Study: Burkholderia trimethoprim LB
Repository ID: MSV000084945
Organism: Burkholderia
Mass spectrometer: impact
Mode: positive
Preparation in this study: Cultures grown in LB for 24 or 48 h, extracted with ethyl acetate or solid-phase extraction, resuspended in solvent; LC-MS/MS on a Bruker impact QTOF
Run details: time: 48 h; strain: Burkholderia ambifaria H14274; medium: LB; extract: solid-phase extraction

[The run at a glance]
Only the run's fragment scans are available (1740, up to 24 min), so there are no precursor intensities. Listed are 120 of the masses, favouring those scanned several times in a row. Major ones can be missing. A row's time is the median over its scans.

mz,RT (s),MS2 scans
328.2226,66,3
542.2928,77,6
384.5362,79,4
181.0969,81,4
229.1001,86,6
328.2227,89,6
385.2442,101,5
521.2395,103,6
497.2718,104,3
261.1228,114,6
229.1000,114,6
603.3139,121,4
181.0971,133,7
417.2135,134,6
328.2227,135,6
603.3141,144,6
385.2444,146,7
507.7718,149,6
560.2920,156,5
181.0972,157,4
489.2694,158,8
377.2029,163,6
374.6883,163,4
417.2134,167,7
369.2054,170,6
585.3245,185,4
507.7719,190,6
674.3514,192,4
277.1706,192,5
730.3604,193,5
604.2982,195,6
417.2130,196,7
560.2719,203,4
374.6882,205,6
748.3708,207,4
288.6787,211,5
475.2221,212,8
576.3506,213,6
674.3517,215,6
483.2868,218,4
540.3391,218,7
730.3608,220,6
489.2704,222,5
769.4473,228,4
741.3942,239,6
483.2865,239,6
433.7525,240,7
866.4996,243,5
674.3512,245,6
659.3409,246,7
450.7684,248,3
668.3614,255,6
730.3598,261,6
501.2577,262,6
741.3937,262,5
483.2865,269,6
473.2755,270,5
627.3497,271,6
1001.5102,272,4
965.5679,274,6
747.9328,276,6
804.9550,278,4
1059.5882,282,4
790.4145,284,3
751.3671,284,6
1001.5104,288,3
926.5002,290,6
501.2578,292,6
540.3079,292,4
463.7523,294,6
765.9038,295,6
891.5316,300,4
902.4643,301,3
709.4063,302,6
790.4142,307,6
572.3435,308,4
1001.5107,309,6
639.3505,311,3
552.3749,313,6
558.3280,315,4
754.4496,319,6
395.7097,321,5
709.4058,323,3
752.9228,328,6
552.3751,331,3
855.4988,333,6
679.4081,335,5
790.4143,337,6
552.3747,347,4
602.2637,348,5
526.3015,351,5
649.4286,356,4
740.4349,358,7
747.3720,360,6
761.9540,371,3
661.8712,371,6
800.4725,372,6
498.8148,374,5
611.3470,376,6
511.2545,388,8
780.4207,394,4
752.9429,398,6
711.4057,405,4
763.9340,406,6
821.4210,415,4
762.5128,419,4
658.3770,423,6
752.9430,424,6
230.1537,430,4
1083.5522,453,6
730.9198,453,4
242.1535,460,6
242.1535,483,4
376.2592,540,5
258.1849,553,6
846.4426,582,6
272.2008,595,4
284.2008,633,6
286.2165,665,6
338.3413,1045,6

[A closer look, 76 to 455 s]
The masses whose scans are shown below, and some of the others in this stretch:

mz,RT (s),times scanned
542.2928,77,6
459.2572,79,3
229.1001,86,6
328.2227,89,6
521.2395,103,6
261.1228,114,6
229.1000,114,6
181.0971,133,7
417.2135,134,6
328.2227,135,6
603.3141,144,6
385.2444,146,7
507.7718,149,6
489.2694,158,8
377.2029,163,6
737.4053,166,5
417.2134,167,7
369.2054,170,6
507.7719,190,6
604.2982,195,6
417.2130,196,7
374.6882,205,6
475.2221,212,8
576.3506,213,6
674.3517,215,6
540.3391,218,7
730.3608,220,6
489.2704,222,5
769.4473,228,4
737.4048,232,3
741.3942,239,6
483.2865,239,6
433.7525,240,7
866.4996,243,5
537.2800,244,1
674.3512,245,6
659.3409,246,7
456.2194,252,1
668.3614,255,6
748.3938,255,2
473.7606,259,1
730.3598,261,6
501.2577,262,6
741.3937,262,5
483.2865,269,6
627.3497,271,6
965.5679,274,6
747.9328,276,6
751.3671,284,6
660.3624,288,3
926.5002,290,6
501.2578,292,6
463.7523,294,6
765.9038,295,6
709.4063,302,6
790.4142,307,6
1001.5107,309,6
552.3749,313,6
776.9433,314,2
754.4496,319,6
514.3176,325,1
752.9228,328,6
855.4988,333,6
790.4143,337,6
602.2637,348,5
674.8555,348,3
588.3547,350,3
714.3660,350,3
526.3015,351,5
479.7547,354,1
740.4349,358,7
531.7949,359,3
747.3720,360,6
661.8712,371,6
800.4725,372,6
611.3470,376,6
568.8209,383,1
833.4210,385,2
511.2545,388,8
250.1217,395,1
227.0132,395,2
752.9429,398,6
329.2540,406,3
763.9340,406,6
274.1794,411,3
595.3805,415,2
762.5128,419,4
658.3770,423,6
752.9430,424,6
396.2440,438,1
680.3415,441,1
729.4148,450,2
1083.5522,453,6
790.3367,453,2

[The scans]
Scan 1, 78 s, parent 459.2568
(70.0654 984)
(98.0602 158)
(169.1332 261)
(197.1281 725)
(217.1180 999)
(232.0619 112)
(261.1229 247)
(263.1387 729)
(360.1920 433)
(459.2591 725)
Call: By mass alone: 169.1332 C9H17N2O+, 98.0602 C5H8NO+, 70.0654 C4H8N+. Possible markers: 70.0654 (proline immonium). No formula scored well. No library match.

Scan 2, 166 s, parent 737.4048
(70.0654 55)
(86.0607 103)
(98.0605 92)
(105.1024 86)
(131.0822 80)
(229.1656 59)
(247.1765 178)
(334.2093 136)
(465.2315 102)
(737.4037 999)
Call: C30H57N8O13+; most likely C30H56N8O13 as [M+H]+. No structure assigned.
Peak formulas, by exact mass:
m/z 70.0654 C4H8N+
m/z 86.0607 C4H8NO+
m/z 98.0605 C5H8NO+
m/z 105.1024 C4H13N2O+
m/z 131.0822 C5H11N2O2+
m/z 229.1656 C10H21N4O2+
m/z 247.1765 C10H23N4O3+
m/z 334.2093 C13H28N5O5+
m/z 465.2315 C17H33N6O9+
m/z 737.4037 precursor

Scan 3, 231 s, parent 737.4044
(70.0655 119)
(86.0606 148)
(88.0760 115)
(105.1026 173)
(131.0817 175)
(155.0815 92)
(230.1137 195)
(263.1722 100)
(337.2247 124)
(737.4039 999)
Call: By mass alone: 155.0815 C7H11N2O2+, 131.0817 C5H11N2O2+, 105.1026 C4H13N2O+, 88.0760 C4H10NO+, 86.0606 C4H8NO+, 70.0655 C4H8N+. Possible markers: 70.0655 (proline immonium). No formula scored well. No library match.

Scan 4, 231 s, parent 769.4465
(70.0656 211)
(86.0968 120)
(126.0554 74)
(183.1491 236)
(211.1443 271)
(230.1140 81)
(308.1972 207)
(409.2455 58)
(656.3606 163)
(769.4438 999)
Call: [M+H]+ of C35H60N8O11; a weak lead is CCC(C)C(N)C(=O)N1CCCC1C(=O)N1CCCC1C(=O)NC(CC(C)C)C(=O)NC(C(=O)NC(CCC(N)=O)C(=O)NC(C(=O)O)C(C)O)C(C)O or something close to it.
Peak formulas, by exact mass:
m/z 70.0656 C4H8N+
m/z 86.0968 C5H12N+
m/z 126.0554 C6H8NO2+
m/z 211.1443 C11H19N2O2+
m/z 308.1972 C16H26N3O3+
m/z 656.3606 C29H50N7O10+
m/z 769.4438 precursor
Structure candidates for C35H60N8O11 [M+H]+, most likely first:
CCC(C)C(N)C(=O)N1CCCC1C(=O)N1CCCC1C(=O)NC(CC(C)C)C(=O)NC(C(=O)NC(CCC(N)=O)C(=O)NC(C(=O)O)C(C)O)C(C)O: 0.41
CCC(C)C(N)C(=O)N1CCCC1C(=O)N1CCCC1C(=O)NC(C(=O)NC(C(=O)NC(CCC(N)=O)C(=O)NC(C(=O)O)C(C)O)C(C)O)C(C)CC (in silico): 0.04
something else: 0.55

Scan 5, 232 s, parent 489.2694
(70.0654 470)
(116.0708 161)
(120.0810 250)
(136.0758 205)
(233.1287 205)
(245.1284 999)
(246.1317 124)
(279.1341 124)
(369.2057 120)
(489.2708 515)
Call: [M+H]+ of C25H36N4O6; a weak lead is CC(C)CC(N)C(=O)N1CCCC1C(=O)NC(Cc1ccc(O)cc1)C(=O)N1CCCC1C(=O)O or something close to it. Class: Polypeptides.
Peak formulas, by exact mass:
m/z 70.0654 C4H8N+
m/z 116.0708 C5H10NO2+
m/z 120.0810 C8H10N+
m/z 136.0758 C8H10NO+
m/z 233.1287 C13H17N2O2+
m/z 245.1284 C14H17N2O2+
m/z 279.1341 C14H19N2O4+
m/z 369.2057 C23H29O4+
m/z 489.2708 precursor
Structure candidates for C25H36N4O6 [M+H]+, most likely first:
CC(C)CC(N)C(=O)N1CCCC1C(=O)NC(Cc1ccc(O)cc1)C(=O)N1CCCC1C(=O)O: 0.20
CCC(C)C(N)C(=O)N1CCCC1C(=O)NC(Cc1ccc(O)cc1)C(=O)N1CCCC1C(=O)O (in silico): 0.03
something else: 0.77

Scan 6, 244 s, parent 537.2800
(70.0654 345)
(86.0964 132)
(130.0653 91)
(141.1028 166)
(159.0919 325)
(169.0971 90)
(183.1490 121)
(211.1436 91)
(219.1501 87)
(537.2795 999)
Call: By mass alone: 169.0971 C8H13N2O2+, 159.0919 C10H11N2+, 141.1028 C7H13N2O+, 130.0653 C9H8N+, 86.0964 C5H12N+, 70.0654 C4H8N+. Possible markers: 159.0919 (tryptophan immonium), 130.0653 (indole methylene), 86.0964 (leucine or isoleucine immonium). No formula scored well. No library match.

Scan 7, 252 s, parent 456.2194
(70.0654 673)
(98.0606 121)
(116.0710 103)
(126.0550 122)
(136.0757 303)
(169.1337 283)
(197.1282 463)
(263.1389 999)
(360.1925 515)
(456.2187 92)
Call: By mass alone: 169.1337 C9H17N2O+, 136.0757 C8H10NO+, 126.0550 C6H8NO2+, 116.0710 C5H10NO2+, 70.0654 C4H8N+. Possible markers: 136.0757 (tyrosine immonium), 70.0654 (proline immonium). No formula scored well. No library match.

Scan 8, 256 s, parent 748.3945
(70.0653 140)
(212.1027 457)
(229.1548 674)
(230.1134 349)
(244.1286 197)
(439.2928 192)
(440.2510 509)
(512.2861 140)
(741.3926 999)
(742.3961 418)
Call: By mass alone: 70.0653 C4H8N+. No formula scored well. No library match.

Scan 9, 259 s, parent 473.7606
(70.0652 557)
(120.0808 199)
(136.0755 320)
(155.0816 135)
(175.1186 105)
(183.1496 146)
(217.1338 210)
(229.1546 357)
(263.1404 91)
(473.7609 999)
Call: By mass alone: 155.0816 C7H11N2O2+, 136.0755 C8H10NO+, 120.0808 C8H10N+, 70.0652 C4H8N+. Possible markers: 136.0755 (tyrosine immonium), 120.0808 (phenylalanine immonium), 70.0652 (proline immonium). No formula scored well. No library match.

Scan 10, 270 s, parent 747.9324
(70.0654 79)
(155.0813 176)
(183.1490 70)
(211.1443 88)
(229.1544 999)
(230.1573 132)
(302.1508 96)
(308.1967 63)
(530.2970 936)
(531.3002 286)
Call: By mass alone: 155.0813 C7H11N2O2+, 70.0654 C4H8N+. No formula scored well. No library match.

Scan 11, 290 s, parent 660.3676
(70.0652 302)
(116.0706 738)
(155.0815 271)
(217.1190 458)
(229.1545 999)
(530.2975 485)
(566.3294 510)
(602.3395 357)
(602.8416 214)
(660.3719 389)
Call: By mass alone: 155.0815 C7H11N2O2+, 116.0706 C5H10NO2+, 70.0652 C4H8N+. Possible markers: 70.0652 (proline immonium). No formula scored well. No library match.

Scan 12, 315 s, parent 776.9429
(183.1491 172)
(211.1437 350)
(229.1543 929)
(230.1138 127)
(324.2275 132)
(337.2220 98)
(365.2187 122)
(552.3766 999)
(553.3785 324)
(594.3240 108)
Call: No formula scored well. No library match.

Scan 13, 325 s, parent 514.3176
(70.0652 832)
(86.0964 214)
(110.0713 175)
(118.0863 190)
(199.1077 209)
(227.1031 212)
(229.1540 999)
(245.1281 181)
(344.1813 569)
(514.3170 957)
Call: By mass alone: 118.0863 C5H12NO2+, 110.0713 C5H8N3+, 86.0964 C5H12N+, 70.0652 C4H8N+. Possible markers: 110.0713 (histidine immonium), 86.0964 (leucine or isoleucine immonium), 70.0652 (proline immonium). No formula scored well. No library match.

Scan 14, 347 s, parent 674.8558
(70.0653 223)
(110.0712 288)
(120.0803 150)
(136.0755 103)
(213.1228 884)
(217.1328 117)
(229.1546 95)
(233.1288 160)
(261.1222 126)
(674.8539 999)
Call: By mass alone: 136.0755 C8H10NO+, 120.0803 C8H10N+, 110.0712 C5H8N3+, 70.0653 C4H8N+. Possible markers: 120.0803 (phenylalanine immonium), 110.0712 (histidine immonium), 70.0653 (proline immonium). No formula scored well. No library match.

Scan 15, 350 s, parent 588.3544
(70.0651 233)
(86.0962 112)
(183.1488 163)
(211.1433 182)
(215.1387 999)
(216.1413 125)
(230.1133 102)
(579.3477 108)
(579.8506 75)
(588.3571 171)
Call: By mass alone: 86.0962 C5H12N+, 70.0651 C4H8N+. Possible markers: 70.0651 (proline immonium). No formula scored well. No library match.

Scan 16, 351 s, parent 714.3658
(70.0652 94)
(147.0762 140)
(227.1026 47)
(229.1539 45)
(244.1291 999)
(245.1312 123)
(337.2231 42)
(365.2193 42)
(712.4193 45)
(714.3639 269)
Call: By mass alone: 147.0762 C5H11N2O3+, 70.0652 C4H8N+. No formula scored well. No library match.

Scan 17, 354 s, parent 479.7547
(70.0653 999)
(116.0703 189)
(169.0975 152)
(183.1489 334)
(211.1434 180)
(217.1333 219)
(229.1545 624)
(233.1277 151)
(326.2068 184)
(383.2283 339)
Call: By mass alone: 169.0975 C8H13N2O2+, 116.0703 C5H10NO2+, 70.0653 C4H8N+. Possible markers: 70.0653 (proline immonium). No formula scored well. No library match.

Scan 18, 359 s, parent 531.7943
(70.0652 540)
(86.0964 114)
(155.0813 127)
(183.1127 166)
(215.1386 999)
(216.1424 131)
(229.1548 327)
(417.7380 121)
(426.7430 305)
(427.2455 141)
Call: By mass alone: 155.0813 C7H11N2O2+, 86.0964 C5H12N+, 70.0652 C4H8N+. Possible markers: 70.0652 (proline immonium). No formula scored well. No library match.

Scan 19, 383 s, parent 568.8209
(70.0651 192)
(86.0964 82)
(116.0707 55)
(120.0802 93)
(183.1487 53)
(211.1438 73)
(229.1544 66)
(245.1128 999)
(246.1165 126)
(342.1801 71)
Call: By mass alone: 116.0707 C5H10NO2+, 86.0964 C5H12N+, 70.0651 C4H8N+. Possible markers: 70.0651 (proline immonium). No formula scored well. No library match.

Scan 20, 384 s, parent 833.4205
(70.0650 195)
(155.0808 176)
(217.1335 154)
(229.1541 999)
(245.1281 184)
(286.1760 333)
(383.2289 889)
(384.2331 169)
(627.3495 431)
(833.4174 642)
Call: By mass alone: 70.0650 C4H8N+. Possible markers: 70.0650 (proline immonium). No formula scored well. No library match.

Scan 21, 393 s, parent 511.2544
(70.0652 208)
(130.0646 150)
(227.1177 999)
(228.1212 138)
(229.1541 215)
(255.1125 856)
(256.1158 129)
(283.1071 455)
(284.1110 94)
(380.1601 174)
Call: C27H35N4O6+; most likely C27H34N4O6 as [M+H]+. No structure assigned.
Peak formulas, by exact mass:
m/z 70.0652 C4H8N+
m/z 130.0646 C9H8N+
m/z 227.1177 C14H15N2O+
m/z 255.1125 C15H15N2O2+
m/z 283.1071 C16H15N2O3+
m/z 380.1601 C21H22N3O4+

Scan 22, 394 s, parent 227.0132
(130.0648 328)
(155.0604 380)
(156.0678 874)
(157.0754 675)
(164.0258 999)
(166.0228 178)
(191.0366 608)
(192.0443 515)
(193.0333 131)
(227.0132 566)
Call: C10H9Cl2N2+; most likely C10H8Cl2N2 as [M+H]+. No structure assigned.
Peak formulas, by exact mass:
m/z 130.0648 C9H8N+ (CHCl2N lost)
m/z 157.0754 C10H9N2+ (Cl2 lost)
m/z 164.0258 C9H7ClN+ (CH2ClN lost)
m/z 191.0366 C10H8ClN2+ (HCl lost)
m/z 192.0443 C10H9ClN2+•
m/z 227.0132 precursor
Structure candidates for C10H8Cl2N2 [M+H]+, most likely first:
aminopyrrolnitrin, Nc1c(Cl)cccc1-c1c[nH]cc1Cl: 0.61
something else: 0.39

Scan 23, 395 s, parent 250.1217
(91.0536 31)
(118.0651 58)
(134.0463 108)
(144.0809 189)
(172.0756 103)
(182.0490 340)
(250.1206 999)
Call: Mass differences fit C6H6 to 172.0756. By mass alone: 144.0809 C10H10N+, 118.0651 C8H8N+. No formula scored well. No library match.

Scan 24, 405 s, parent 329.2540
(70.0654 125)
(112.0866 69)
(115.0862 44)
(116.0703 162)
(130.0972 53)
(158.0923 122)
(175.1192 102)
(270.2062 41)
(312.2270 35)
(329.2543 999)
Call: Putatively C10:0 N-Acyl Arginine (C16H32N4O3, [M+H]+): C(CCN=C(N)N)C(NC(=O)CCCCCCCCC)C(=O)O.
Peak formulas, by exact mass:
m/z 70.0654 C4H8N+
m/z 112.0866 C5H10N3+
m/z 115.0862 C5H11N2O+
m/z 116.0703 C5H10NO2+
m/z 130.0972 C5H12N3O+
m/z 158.0923 C6H12N3O2+
m/z 175.1192 C6H15N4O2+
m/z 270.2062 C15H28NO3+ (CH5N3 lost)
m/z 329.2543 precursor

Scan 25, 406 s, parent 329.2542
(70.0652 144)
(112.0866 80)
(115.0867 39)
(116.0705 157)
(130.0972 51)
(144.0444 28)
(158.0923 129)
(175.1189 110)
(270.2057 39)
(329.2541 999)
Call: Level 2: C10:0 N-Acyl Arginine | C16H32N4O3 | [M+H]+ | CCCCCCCCCC(=O)NC(CCCN=C(N)N)C(=O)O.
Peak formulas, by exact mass:
m/z 70.0652 C4H8N+
m/z 112.0866 C5H10N3+
m/z 115.0867 C5H11N2O+
m/z 116.0705 C5H10NO2+
m/z 130.0972 C5H12N3O+
m/z 158.0923 C6H12N3O2+
m/z 175.1189 C6H15N4O2+
m/z 270.2057 C15H28NO3+ (CH5N3 lost)
m/z 329.2541 precursor

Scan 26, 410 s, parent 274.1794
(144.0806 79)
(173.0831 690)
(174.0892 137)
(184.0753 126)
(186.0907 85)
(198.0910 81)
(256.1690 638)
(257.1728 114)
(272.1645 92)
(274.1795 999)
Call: C17H24NO2+; most likely C17H23NO2 as [M+H]+. No structure assigned. Class: Quinolines and derivatives.
Peak formulas, by exact mass:
m/z 144.0806 C10H10N+
m/z 173.0831 C11H11NO+•
m/z 186.0907 C12H12NO+ (C5H12O lost)
m/z 256.1690 C17H22NO+ (H2O lost)
m/z 274.1795 precursor
Structure candidates for C17H23NO2 [M+H]+, most likely first:
Cc1c(CCCCCCCO)[nH]c2ccccc2c1=O (in silico): 0.10
Cc1c(CCCCCC(C)O)[nH]c2ccccc2c1=O (in silico): 0.03
something else: 0.87

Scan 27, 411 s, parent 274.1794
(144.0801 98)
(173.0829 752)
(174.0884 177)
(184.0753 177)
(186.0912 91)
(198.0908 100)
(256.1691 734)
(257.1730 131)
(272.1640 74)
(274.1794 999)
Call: C17H24NO2+; most likely C17H23NO2 as [M+H]+. No structure assigned. Class: Quinolines and derivatives.
Peak formulas, by exact mass:
m/z 144.0801 C10H10N+
m/z 173.0829 C11H11NO+•
m/z 186.0912 C12H12NO+ (C5H12O lost)
m/z 256.1691 C17H22NO+ (H2O lost)
m/z 274.1794 precursor
Structure candidates for C17H23NO2 [M+H]+, most likely first:
Cc1c(CCCCCCCO)[nH]c2ccccc2c1=O (in silico): 0.10
Cc1c(CCCCCC(C)O)[nH]c2ccccc2c1=O (in silico): 0.03
something else: 0.87

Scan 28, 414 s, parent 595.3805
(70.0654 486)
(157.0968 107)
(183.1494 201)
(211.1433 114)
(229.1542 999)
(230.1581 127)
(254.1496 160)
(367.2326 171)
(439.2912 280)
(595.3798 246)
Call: C29H51N6O7+; most likely C29H50N6O7 as [M+H]+. No structure assigned.
Peak formulas, by exact mass:
m/z 70.0654 C4H8N+
m/z 157.0968 C7H13N2O2+
m/z 211.1433 C11H19N2O2+
m/z 254.1496 C12H20N3O3+
m/z 439.2912 C22H39N4O5+
m/z 595.3798 precursor

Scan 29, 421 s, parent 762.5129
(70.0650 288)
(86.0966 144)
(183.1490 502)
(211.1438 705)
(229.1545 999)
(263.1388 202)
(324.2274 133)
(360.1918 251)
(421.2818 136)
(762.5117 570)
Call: By mass alone: 86.0966 C5H12N+, 70.0650 C4H8N+. Possible markers: 70.0650 (proline immonium). No formula scored well. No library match.

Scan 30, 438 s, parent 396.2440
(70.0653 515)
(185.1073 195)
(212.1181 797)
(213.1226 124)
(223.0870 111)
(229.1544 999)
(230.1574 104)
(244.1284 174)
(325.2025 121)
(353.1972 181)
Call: By mass alone: 70.0653 C4H8N+. Possible markers: 70.0653 (proline immonium). No formula scored well. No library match.

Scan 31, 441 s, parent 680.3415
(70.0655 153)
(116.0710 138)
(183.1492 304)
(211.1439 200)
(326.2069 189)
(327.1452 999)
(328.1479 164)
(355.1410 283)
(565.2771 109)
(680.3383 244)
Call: Tentative composition C34H46N7O8+.
Peak formulas, by exact mass:
m/z 70.0655 C4H8N+
m/z 116.0710 C5H10NO2+
m/z 211.1439 C11H19N2O2+
m/z 326.2069 C16H28N3O4+
m/z 327.1452 C17H19N4O3+
m/z 355.1410 C18H19N4O4+
m/z 565.2771 C29H37N6O6+
m/z 680.3383 precursor

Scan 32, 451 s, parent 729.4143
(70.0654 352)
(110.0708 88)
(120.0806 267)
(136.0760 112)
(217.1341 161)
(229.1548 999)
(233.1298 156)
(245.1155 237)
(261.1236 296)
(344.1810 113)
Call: By mass alone: 136.0760 C8H10NO+, 120.0806 C8H10N+, 70.0654 C4H8N+. Possible markers: 120.0806 (phenylalanine immonium), 70.0654 (proline immonium). No formula scored well. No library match.

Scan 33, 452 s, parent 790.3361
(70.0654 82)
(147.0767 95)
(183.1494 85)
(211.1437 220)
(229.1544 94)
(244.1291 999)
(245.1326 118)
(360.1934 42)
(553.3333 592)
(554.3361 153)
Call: By mass alone: 147.0767 C5H11N2O3+, 70.0654 C4H8N+. No formula scored well. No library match.

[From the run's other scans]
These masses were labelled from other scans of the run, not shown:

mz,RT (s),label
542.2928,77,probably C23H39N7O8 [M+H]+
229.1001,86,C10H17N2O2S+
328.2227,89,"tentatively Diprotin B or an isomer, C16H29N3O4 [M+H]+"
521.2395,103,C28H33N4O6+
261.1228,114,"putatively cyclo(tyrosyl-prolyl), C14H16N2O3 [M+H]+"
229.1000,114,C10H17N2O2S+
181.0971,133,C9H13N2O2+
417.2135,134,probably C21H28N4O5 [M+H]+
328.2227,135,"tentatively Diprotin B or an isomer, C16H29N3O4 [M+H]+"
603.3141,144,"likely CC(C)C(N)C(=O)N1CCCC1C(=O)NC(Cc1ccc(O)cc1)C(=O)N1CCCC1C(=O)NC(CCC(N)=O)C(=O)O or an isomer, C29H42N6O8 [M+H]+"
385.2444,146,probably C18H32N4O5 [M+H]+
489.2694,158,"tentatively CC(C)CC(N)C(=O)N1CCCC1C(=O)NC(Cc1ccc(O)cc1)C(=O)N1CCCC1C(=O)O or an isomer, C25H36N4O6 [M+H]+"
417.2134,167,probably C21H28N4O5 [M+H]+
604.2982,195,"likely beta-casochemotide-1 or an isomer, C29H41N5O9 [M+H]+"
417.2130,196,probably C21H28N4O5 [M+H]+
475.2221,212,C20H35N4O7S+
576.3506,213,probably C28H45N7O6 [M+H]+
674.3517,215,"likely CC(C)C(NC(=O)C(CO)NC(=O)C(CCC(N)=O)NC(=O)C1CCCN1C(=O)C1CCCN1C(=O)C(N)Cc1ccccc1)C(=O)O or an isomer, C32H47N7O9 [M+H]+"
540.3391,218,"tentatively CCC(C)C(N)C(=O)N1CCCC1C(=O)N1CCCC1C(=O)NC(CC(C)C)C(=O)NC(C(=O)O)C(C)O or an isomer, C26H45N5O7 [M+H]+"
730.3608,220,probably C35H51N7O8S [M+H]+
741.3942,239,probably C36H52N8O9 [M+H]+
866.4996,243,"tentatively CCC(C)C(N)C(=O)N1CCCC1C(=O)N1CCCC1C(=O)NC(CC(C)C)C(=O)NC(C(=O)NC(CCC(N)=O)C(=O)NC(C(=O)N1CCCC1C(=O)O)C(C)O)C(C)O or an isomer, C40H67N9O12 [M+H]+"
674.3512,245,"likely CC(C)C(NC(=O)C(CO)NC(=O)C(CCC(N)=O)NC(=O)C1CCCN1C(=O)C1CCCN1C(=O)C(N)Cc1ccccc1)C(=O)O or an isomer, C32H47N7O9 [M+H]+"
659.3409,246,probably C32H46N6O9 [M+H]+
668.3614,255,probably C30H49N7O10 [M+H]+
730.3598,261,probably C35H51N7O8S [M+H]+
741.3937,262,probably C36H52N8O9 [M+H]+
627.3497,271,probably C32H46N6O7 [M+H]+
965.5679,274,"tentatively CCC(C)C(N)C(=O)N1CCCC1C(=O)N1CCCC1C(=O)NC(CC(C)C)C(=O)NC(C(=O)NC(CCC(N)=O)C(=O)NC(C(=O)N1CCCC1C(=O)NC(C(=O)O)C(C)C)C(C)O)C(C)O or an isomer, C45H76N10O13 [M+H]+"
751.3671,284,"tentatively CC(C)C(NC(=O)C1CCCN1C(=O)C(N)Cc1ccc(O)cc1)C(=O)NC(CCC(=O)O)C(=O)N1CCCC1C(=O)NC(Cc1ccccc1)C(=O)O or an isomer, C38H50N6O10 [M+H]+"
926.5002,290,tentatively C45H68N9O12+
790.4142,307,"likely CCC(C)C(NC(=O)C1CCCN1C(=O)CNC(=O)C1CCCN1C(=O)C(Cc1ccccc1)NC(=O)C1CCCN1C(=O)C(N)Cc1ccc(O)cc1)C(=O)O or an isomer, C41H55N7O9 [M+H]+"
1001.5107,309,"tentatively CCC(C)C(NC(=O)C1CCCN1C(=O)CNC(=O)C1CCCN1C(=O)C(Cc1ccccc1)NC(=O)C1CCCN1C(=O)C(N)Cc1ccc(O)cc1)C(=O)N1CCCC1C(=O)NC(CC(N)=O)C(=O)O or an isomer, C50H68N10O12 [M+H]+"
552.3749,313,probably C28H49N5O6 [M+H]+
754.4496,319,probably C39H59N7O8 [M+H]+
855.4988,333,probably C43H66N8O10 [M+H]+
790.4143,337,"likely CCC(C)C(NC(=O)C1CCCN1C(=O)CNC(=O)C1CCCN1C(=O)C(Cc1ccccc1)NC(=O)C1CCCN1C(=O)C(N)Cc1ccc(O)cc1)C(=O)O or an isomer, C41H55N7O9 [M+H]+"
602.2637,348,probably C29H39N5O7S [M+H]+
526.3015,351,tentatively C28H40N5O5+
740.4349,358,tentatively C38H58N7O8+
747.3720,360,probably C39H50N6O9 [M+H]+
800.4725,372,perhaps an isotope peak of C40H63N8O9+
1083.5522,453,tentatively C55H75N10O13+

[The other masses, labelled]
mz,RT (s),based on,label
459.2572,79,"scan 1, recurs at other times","no label (perhaps background, or a peak's tail)"
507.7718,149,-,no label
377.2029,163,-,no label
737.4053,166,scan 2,probably C30H56N8O13 [M+H]+
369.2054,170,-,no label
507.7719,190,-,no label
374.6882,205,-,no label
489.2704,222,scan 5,"tentatively CC(C)CC(N)C(=O)N1CCCC1C(=O)NC(Cc1ccc(O)cc1)C(=O)N1CCCC1C(=O)O or an isomer, C25H36N4O6 [M+H]+"
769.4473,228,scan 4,"tentatively CCC(C)C(N)C(=O)N1CCCC1C(=O)N1CCCC1C(=O)NC(CC(C)C)C(=O)NC(C(=O)NC(CCC(N)=O)C(=O)NC(C(=O)O)C(C)O)C(C)O or an isomer, C35H60N8O11 [M+H]+"
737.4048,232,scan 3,no label
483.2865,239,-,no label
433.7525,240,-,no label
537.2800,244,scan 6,no label
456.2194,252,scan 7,no label
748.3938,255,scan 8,no label
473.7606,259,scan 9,no label
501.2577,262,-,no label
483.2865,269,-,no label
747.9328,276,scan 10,no label
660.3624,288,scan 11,no label
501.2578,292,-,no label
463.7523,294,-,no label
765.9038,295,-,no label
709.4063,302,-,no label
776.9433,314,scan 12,no label
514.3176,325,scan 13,no label
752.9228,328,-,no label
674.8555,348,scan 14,no label
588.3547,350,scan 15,no label
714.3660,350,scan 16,no label
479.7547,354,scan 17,no label
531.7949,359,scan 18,no label
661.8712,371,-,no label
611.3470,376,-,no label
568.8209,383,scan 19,no label
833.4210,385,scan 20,no label
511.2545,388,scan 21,probably C27H34N4O6 [M+H]+
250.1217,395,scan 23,no label
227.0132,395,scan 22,probably C10H8Cl2N2 [M+H]+
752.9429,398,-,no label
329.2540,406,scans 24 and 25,"putatively C10:0 N-Acyl Arginine, C16H32N4O3 [M+H]+"
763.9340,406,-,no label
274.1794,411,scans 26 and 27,probably C17H23NO2 [M+H]+
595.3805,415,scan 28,probably C29H50N6O7 [M+H]+
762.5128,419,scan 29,no label
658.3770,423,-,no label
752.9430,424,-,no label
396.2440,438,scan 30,no label
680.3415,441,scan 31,tentatively C34H46N7O8+
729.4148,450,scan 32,no label
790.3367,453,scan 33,no label